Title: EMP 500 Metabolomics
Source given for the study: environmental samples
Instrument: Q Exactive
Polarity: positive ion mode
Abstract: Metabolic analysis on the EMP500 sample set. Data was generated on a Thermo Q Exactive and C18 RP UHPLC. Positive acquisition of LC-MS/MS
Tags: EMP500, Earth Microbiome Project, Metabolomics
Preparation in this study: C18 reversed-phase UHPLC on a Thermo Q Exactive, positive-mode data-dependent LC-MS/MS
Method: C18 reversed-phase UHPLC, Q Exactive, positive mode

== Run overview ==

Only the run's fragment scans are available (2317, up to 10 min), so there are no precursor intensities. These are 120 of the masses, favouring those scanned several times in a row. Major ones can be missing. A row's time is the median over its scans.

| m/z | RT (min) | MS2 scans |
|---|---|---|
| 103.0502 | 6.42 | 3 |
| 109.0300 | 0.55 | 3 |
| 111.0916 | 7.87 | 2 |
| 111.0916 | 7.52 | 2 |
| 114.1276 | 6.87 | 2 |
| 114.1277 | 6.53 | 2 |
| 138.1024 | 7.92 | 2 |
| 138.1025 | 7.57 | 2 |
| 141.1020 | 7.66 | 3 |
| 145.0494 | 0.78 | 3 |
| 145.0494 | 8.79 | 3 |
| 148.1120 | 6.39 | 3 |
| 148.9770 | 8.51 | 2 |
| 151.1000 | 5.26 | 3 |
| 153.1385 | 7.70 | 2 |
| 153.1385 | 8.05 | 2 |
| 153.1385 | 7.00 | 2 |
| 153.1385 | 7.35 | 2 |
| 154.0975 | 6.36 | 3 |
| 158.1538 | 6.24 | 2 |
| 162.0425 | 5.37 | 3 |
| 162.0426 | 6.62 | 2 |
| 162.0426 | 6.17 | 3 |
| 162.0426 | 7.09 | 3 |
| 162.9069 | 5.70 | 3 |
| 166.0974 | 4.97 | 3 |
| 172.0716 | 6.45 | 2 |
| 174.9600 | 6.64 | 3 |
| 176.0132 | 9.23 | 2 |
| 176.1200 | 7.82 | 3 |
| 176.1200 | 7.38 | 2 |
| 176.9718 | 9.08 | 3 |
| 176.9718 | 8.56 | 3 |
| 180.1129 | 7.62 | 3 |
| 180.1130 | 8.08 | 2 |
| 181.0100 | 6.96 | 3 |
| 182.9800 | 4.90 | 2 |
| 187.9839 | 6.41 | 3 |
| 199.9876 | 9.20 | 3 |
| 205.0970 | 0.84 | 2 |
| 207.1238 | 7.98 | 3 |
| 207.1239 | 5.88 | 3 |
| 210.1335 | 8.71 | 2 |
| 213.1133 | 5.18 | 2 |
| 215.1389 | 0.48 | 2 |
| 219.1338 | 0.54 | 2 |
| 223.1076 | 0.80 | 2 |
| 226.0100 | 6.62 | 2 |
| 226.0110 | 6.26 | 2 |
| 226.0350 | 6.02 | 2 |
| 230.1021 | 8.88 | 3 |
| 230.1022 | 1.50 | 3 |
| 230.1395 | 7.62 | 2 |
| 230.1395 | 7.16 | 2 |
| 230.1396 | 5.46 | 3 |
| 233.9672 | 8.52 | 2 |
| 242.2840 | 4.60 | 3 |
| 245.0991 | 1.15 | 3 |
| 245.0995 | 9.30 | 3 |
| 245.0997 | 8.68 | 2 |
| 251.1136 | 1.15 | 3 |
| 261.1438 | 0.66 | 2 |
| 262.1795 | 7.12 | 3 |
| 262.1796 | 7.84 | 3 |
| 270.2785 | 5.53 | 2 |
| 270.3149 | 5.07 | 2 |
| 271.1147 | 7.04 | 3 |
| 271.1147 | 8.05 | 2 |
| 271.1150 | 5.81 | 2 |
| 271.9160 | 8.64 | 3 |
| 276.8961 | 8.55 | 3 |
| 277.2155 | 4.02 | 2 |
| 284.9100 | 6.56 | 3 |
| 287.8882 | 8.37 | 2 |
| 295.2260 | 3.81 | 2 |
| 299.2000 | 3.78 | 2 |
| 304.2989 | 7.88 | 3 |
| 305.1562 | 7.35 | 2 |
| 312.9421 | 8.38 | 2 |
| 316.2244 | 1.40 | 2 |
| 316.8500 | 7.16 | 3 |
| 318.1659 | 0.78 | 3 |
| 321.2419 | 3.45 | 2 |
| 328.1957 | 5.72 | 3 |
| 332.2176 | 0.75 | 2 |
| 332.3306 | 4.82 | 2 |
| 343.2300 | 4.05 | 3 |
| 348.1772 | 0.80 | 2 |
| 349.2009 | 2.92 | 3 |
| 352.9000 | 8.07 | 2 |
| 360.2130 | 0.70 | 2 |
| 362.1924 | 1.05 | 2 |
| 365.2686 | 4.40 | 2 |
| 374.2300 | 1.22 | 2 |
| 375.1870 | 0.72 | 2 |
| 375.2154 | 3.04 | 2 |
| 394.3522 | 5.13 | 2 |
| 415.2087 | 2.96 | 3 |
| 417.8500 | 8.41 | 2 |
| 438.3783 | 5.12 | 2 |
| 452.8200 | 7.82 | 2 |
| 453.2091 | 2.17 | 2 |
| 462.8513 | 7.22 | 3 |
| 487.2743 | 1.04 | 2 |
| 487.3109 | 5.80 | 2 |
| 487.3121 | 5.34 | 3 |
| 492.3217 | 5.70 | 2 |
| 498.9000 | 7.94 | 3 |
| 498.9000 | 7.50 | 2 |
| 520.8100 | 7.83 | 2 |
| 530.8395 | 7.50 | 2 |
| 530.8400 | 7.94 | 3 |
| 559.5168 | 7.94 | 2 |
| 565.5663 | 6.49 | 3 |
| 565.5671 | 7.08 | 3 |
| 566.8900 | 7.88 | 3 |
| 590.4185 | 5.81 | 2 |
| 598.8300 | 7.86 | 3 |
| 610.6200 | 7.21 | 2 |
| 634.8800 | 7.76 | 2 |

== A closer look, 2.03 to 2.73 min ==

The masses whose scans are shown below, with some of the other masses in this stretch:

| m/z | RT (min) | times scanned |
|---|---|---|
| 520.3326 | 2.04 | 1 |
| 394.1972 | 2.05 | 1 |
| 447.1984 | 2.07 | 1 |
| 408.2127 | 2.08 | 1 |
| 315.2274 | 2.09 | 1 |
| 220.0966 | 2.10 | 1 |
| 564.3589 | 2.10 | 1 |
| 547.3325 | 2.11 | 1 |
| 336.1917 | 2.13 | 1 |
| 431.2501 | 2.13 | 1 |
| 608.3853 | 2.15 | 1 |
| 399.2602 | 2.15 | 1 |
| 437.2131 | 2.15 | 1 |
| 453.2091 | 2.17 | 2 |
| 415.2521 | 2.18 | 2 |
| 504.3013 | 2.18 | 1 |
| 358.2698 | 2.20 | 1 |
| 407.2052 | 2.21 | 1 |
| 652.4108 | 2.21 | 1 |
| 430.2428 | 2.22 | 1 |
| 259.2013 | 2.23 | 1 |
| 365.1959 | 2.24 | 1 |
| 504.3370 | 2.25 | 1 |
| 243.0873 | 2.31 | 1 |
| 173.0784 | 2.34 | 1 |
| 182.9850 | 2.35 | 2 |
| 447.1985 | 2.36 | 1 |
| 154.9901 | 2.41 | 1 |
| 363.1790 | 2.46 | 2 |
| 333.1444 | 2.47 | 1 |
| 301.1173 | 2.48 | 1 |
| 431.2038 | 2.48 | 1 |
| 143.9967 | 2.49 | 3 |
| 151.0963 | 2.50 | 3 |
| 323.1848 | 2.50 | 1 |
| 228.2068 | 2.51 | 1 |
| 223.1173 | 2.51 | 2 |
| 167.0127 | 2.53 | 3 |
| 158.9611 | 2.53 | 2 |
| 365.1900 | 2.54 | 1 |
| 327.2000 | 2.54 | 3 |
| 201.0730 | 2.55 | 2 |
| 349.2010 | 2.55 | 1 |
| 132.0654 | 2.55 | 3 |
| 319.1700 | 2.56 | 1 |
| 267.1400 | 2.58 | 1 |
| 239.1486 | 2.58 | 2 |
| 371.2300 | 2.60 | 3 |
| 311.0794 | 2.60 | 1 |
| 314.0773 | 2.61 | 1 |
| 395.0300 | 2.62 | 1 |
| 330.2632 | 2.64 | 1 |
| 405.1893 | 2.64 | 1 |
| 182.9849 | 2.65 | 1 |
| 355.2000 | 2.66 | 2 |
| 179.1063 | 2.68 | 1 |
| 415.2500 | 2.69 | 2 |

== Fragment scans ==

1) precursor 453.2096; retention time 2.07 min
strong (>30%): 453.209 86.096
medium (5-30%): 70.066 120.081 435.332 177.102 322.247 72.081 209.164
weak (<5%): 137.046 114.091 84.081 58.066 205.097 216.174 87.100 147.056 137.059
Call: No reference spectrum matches. Formula: undetermined. Small ions: 137.046 C5H5N4O+, 120.081 C8H10N+, 114.091 C6H12NO+, 86.096 C5H12N+, 84.081 C5H10N+, 72.081 C4H10N+, 70.066 C4H8N+, 58.066 C3H8N+. Commonly read as 120.081 (phenylalanine immonium), 86.096 (leucine or isoleucine immonium), 70.066 (proline immonium), though other structures fit.

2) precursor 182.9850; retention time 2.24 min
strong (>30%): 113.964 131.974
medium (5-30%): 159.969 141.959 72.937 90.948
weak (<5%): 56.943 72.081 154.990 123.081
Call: Likely inorganic or metal-containing ion.

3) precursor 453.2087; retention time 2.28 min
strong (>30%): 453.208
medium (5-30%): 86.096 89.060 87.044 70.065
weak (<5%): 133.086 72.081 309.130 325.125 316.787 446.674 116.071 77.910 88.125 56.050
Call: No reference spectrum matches. Formula: undetermined. Small ions: 133.086 C6H13O3+, 116.071 C5H10NO2+, 89.060 C4H9O2+, 87.044 C4H7O2+, 86.096 C5H12N+, 72.081 C4H10N+, 70.065 C4H8N+, 56.050 C3H6N+. Commonly read as 133.086 (polyethylene glycol unit), 89.060 (polyethylene glycol unit), 86.096 (leucine or isoleucine immonium), though other structures fit.

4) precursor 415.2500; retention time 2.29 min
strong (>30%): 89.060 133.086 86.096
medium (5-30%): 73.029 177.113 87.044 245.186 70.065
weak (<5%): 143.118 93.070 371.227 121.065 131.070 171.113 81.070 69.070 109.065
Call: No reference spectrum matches. Formula: undetermined. Small ions: 133.086 C6H13O3+, 89.060 C4H9O2+, 87.044 C4H7O2+, 86.096 C5H12N+, 73.029 C3H5O2+, 70.065 C4H8N+. Commonly read as 133.086 (polyethylene glycol unit), 89.060 (polyethylene glycol unit), 86.096 (leucine or isoleucine immonium), though other structures fit.

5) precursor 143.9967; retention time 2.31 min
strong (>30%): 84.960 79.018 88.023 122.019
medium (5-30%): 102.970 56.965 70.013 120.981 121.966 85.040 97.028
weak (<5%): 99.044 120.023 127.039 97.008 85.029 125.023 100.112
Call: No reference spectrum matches. Formula: undetermined. Small ions: 97.028 C5H5O2+, 79.018 C5H3O+.

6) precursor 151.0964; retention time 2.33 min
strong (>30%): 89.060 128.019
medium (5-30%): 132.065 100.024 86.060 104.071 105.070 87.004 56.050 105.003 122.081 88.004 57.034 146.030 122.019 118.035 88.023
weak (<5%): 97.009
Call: C6H15O4+; most likely C6H14O4 as [M+H]+. No structure assigned. Much of the strong signal is not assigned to this ion.

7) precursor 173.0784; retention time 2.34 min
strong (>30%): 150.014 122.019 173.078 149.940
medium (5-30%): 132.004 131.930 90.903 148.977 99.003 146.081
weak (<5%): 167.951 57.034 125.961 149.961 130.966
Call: Tentative composition C6H14NaO4+. This scan alone may not settle the call. Much of the strong signal is not assigned to this ion.

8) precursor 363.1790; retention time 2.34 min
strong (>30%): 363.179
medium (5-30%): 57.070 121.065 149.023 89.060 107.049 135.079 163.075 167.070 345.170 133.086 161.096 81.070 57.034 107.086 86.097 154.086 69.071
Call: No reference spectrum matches. Formula: undetermined. Small ions: 133.086 C6H13O3+, 121.065 C8H9O+, 107.086 C8H11+, 107.049 C7H7O+, 89.060 C4H9O2+, 86.097 C5H12N+, 81.070 C6H9+, 69.071 C5H9+, 57.070 C4H9+, 57.034 C3H5O+. Commonly read as 133.086 (polyethylene glycol unit), 89.060 (polyethylene glycol unit), 86.097 (leucine or isoleucine immonium), though other structures fit.

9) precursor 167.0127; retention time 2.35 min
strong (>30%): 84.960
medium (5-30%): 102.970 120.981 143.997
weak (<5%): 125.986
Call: Likely inorganic or metal-containing ion.

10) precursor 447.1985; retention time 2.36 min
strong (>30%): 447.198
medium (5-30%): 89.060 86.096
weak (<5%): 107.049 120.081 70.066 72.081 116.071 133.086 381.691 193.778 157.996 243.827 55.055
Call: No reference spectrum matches. Formula: undetermined. Small ions: 133.086 C6H13O3+, 120.081 C8H10N+, 116.071 C5H10NO2+, 107.049 C7H7O+, 89.060 C4H9O2+, 86.096 C5H12N+, 72.081 C4H10N+, 70.066 C4H8N+, 55.055 C4H7+. Commonly read as 133.086 (polyethylene glycol unit), 120.081 (phenylalanine immonium), 89.060 (polyethylene glycol unit), though other structures fit.

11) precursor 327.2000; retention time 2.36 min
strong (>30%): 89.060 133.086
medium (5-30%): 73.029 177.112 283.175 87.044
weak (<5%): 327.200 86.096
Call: Likely heptaethylene glycol, OCCOCCOCCOCCOCCOCCOCCO (C14H30O8, [M+H]+). Likely class: Organooxygen compounds.
Possible structures for C14H30O8 [M+H]+ (probability):
  heptaethylene glycol, OCCOCCOCCOCCOCCOCCOCCO: 0.74
  none of these: 0.26
Peaks:
  m/z 327.200 C14H31O8+ precursor
  m/z 283.175 C12H27O7+ (loss of C2H4O)
  m/z 177.112 C8H17O4+ (piece *CCOCCOCCOCCO)
  m/z 133.086 C6H13O3+ (piece *CCOCCOCCO)
  m/z 89.060 C4H9O2+ (piece *CCOCCO)
  m/z 87.044 C4H7O2+
  m/z 73.029 C3H5O2+

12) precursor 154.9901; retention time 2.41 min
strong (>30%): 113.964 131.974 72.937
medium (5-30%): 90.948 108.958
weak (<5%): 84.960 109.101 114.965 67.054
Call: Likely inorganic or metal-containing ion.

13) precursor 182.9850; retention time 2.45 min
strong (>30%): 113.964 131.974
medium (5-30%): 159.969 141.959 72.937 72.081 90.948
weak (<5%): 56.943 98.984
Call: Likely inorganic or metal-containing ion.

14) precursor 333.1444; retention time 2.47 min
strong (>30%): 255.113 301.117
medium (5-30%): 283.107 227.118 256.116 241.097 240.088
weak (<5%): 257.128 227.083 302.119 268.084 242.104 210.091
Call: C17H21N2O5+; most likely C17H20N2O5 as [M+H]+. No structure assigned.
Peaks:
  m/z 301.117 C16H17N2O4+ (loss of CH4O)
  m/z 283.107 C16H15N2O3+
  m/z 257.128 C15H17N2O2+ (loss of C2H4O3)
  m/z 255.113 C15H15N2O2+ (loss of C2H6O3)
  m/z 241.097 C14H13N2O2+ (loss of C3H8O3)
  m/z 227.118 C14H15N2O+

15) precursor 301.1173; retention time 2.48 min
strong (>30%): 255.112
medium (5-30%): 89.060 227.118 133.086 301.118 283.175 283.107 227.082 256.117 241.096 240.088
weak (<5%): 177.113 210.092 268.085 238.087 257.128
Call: Ion formula C16H17N2O4+; adduct and structure open.
Peaks:
  m/z 301.118 C16H17N2O4+ precursor
  m/z 283.107 C16H15N2O3+ (loss of H2O)
  m/z 255.112 C15H15N2O2+ (loss of CH2O2)
  m/z 241.096 C14H13N2O2+ (loss of C2H4O2)
  m/z 227.118 C14H15N2O+ (loss of C2H2O3)
  m/z 227.082 C13H11N2O2+ (loss of C3H6O2)

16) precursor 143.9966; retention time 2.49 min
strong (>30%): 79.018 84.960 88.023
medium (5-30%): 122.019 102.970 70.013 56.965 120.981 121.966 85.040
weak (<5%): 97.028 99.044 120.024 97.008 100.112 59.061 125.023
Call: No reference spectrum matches. Formula: undetermined. Small ions: 79.018 C5H3O+.

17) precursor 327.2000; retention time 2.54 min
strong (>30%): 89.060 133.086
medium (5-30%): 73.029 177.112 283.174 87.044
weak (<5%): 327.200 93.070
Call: Likely heptaethylene glycol, OCCOCCOCCOCCOCCOCCOCCO (C14H30O8, [M+H]+). Likely class: Organooxygen compounds.
Possible structures for C14H30O8 [M+H]+ (probability):
  heptaethylene glycol, OCCOCCOCCOCCOCCOCCOCCO: 0.74
  none of these: 0.26
Peaks:
  m/z 327.200 C14H31O8+ precursor
  m/z 177.112 C8H17O4+ (piece *CCOCCOCCOCCO)
  m/z 133.086 C6H13O3+ (piece *CCOCCOCCO)
  m/z 89.060 C4H9O2+ (piece *CCOCCO)
  m/z 87.044 C4H7O2+
  m/z 73.029 C3H5O2+

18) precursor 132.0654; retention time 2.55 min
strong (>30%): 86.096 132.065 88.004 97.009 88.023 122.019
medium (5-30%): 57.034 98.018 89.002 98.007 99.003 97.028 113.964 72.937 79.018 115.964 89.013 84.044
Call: Tentative composition C5H10NO3+. This spectrum alone may not be enough to confirm it. Much of the strong signal is not assigned to this ion.

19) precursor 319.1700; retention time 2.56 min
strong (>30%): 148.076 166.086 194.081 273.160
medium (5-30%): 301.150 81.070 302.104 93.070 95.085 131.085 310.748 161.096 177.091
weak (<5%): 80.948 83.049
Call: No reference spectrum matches. Formula: undetermined. Small ions: 131.085 C10H11+, 95.085 C7H11+, 93.070 C7H9+, 81.070 C6H9+.

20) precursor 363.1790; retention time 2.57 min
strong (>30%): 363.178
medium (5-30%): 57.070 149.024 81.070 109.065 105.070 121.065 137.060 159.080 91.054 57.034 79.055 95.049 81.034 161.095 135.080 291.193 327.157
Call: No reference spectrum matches. Formula candidates: C20H27O6+ 0.45. Small ions: 137.060 C8H9O2+, 135.080 C9H11O+, 121.065 C8H9O+, 109.065 C7H9O+, 105.070 C8H9+, 91.054 C7H7+, 81.070 C6H9+, 81.034 C5H5O+, 79.055 C6H7+, 57.070 C4H9+, 57.034 C3H5O+. Commonly read as 91.054 (benzyl or tropylium), though other structures fit.

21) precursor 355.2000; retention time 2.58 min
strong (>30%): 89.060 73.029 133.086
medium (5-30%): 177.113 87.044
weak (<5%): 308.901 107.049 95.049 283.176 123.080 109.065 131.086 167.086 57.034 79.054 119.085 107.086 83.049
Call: Tentative composition C21H27N2O3+. This scan alone may not settle the call.
Peaks:
  m/z 87.044 C4H7O2+
  m/z 73.029 C3H5O2+

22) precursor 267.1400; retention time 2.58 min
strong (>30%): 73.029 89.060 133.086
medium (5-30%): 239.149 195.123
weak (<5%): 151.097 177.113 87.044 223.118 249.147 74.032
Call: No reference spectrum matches. Formula: undetermined. Small ions: 89.060 C4H9O2+, 73.029 C3H5O2+. Commonly read as 89.060 (polyethylene glycol unit), though other structures fit.

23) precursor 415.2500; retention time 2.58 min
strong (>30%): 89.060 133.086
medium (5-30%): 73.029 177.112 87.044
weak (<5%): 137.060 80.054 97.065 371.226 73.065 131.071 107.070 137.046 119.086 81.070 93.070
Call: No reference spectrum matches. Formula candidates: C22H39O5S+ 0.23. Small ions: 133.086 C6H13O3+, 89.060 C4H9O2+, 87.044 C4H7O2+, 73.029 C3H5O2+. Commonly read as 133.086 (polyethylene glycol unit), 89.060 (polyethylene glycol unit), though other structures fit.

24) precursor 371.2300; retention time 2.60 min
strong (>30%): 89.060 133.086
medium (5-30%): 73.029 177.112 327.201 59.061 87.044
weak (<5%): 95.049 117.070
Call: [M+H]+ of C16H34O9; probably Octaethylene glycol, OCCOCCOCCOCCOCCOCCOCCOCCO or a near isomer.
Possible structures for C16H34O9 [M+H]+ (probability):
  Octaethylene glycol, OCCOCCOCCOCCOCCOCCOCCOCCO: 0.45
  none of these: 0.55
Peaks:
  m/z 327.201 C14H31O8+ (loss of C2H4O)
  m/z 177.112 C8H17O4+
  m/z 133.086 C6H13O3+
  m/z 89.060 C4H9O2+
  m/z 87.044 C4H7O2+
  m/z 73.029 C3H5O2+

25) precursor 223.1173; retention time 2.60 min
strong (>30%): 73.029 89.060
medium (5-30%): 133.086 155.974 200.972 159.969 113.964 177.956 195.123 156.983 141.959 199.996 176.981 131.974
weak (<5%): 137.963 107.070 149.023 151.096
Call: Tentatively 2-[2-[2-(2-hydroxyethoxy)ethoxy]ethoxy]ethyl formate, O=COCCOCCOCCOCCO (C9H18O6, [M+H]+). Likely class: Carboxylic acids and derivatives.
Possible structures for C9H18O6 [M+H]+ (probability):
  2-[2-[2-(2-hydroxyethoxy)ethoxy]ethoxy]ethyl formate, O=COCCOCCOCCOCCO: 0.50
  none of these: 0.50
Peaks:
  m/z 195.123 C8H19O5+ (loss of CO)
  m/z 133.086 C6H13O3+ (loss of C3H6O3)
  m/z 89.060 C4H9O2+
  m/z 73.029 C3H5O2+

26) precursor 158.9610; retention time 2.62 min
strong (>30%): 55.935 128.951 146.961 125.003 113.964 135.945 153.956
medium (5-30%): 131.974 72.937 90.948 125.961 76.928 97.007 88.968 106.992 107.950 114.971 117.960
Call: Likely inorganic or metal-containing ion.

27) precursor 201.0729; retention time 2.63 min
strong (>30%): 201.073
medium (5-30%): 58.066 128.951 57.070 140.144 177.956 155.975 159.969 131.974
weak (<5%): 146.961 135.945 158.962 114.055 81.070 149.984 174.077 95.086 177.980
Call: Likely inorganic or metal-containing ion. This scan alone may not settle the call.

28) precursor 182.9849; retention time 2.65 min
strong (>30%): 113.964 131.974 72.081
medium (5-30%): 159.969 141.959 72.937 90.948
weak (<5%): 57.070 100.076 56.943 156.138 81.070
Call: Reads as iron adduct ion (FeC5H7N2O2+).

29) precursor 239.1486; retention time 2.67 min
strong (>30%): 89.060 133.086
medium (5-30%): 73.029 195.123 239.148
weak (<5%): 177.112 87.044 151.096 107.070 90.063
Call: Likely pentaethylene glycol, OCCOCCOCCOCCOCCO (C10H22O6, [M+H]+). Likely class: Organooxygen compounds.
Possible structures for C10H22O6 [M+H]+ (probability):
  pentaethylene glycol, OCCOCCOCCOCCOCCO: 0.88
  none of these: 0.12
Peaks:
  m/z 239.148 C10H23O6+ precursor
  m/z 195.123 C8H19O5+ (loss of C2H4O)
  m/z 177.112 C8H17O4+ (piece *CCOCCOCCOCCO)
  m/z 133.086 C6H13O3+ (piece *CCOCCOCCO)
  m/z 89.060 C4H9O2+ (piece *CCOCCO)
  m/z 87.044 C4H7O2+
  m/z 73.029 C3H5O2+

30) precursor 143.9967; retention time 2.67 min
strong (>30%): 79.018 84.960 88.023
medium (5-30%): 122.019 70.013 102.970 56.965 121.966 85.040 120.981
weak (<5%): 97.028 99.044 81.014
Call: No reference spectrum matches. Formula: undetermined. Small ions: 79.018 C5H3O+.

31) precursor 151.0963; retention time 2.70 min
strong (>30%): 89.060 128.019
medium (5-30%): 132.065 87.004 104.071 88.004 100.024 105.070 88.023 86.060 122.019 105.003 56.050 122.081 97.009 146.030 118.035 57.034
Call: Tentatively Triethylene glycol, OCCOCCOCCO (C6H14O4, [M+H]+). Much of the strong signal is not assigned to this ion.

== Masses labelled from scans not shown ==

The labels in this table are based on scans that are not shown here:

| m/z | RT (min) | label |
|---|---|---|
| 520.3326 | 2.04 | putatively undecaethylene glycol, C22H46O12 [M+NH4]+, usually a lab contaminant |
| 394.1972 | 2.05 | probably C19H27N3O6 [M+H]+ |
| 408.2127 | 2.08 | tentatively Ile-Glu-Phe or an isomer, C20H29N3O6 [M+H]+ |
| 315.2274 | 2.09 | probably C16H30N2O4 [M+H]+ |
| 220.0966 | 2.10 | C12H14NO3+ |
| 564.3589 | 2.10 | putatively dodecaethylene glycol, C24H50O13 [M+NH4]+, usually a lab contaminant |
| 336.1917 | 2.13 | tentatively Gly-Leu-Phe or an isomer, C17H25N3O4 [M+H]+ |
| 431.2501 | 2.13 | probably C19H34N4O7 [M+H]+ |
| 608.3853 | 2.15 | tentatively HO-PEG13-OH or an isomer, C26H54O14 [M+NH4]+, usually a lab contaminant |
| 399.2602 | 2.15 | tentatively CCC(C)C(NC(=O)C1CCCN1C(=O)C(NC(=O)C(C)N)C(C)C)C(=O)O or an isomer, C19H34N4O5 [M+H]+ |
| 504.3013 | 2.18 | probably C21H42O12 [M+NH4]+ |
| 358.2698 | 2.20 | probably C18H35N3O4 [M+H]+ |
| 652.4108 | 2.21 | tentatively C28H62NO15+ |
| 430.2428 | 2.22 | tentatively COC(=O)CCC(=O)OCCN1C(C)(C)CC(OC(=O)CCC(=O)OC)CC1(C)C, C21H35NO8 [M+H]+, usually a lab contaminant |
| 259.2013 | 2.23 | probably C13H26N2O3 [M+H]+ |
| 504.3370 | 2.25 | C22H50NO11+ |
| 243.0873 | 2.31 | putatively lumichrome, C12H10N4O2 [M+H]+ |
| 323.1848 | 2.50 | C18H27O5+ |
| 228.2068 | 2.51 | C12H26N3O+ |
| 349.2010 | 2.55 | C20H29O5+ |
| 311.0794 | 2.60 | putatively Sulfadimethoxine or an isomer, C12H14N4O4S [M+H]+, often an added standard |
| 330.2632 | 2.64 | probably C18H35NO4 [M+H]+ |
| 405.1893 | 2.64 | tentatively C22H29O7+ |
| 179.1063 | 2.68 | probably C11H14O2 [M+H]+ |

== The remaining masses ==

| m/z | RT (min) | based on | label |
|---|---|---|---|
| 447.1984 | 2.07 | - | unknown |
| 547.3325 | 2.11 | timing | probably [M+H]+ of the molecule that gives 564.3589 (putatively dodecaethylene glycol), usually a lab contaminant |
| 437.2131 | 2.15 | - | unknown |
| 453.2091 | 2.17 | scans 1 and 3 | unknown |
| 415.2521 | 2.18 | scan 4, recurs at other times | unknown (perhaps background, or a peak's tail) |
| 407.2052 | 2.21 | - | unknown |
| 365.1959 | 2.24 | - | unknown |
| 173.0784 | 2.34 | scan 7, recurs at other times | tentatively C6H14NaO4+ (the spectrum may be mixed) (perhaps background, or a peak's tail) |
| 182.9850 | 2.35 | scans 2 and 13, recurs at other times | probably an inorganic or metal-containing ion (perhaps background, or a peak's tail) |
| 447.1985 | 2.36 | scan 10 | unknown |
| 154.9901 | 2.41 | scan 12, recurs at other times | probably an inorganic or metal-containing ion (perhaps background, or a peak's tail) |
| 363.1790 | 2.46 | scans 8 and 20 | unknown |
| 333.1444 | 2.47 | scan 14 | probably C17H20N2O5 [M+H]+ |
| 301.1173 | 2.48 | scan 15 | C16H17N2O4+ |
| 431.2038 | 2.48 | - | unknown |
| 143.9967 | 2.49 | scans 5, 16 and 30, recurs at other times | unknown (perhaps background, or a peak's tail) |
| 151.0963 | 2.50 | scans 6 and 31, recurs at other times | tentatively Triethylene glycol, C6H14O4 [M+H]+ (the spectrum may be mixed), usually a lab contaminant (perhaps background, or a peak's tail) |
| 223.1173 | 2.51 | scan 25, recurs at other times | tentatively 2-[2-[2-(2-hydroxyethoxy)ethoxy]ethoxy]ethyl formate, C9H18O6 [M+H]+, usually a lab contaminant (perhaps background, or a peak's tail) |
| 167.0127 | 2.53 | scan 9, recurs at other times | probably an inorganic or metal-containing ion (perhaps background, or a peak's tail) |
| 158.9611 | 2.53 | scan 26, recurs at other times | probably an inorganic or metal-containing ion (perhaps background, or a peak's tail) |
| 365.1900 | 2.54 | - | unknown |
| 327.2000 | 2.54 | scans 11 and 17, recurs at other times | likely heptaethylene glycol, C14H30O8 [M+H]+, usually a lab contaminant (perhaps background, or a peak's tail) |
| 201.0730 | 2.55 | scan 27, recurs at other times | probably an inorganic or metal-containing ion (perhaps background, or a peak's tail) |
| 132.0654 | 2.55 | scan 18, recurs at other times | tentatively C5H10NO3+ (the spectrum may be mixed) (perhaps background, or a peak's tail) |
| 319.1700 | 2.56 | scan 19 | unknown |
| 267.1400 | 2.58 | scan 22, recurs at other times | unknown (perhaps background, or a peak's tail) |
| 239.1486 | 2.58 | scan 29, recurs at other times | likely pentaethylene glycol, C10H22O6 [M+H]+, usually a lab contaminant (perhaps background, or a peak's tail) |
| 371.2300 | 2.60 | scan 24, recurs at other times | likely Octaethylene glycol or an isomer, C16H34O9 [M+H]+, usually a lab contaminant (perhaps background, or a peak's tail) |
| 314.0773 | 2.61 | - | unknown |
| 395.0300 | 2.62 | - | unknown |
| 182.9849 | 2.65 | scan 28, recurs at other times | probably an iron adduct ion (perhaps background, or a peak's tail) |
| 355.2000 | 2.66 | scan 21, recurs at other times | tentatively C21H27N2O3+ (perhaps background, or a peak's tail) |
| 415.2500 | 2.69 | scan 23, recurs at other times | unknown (perhaps background, or a peak's tail) |

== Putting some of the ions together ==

- At 2.10 min, 2 masses probably come from one molecule, putatively dodecaethylene glycol (C24H50O13), usually a lab contaminant: 564.3589 [M+NH4]+ and 547.3325 [M+H]+.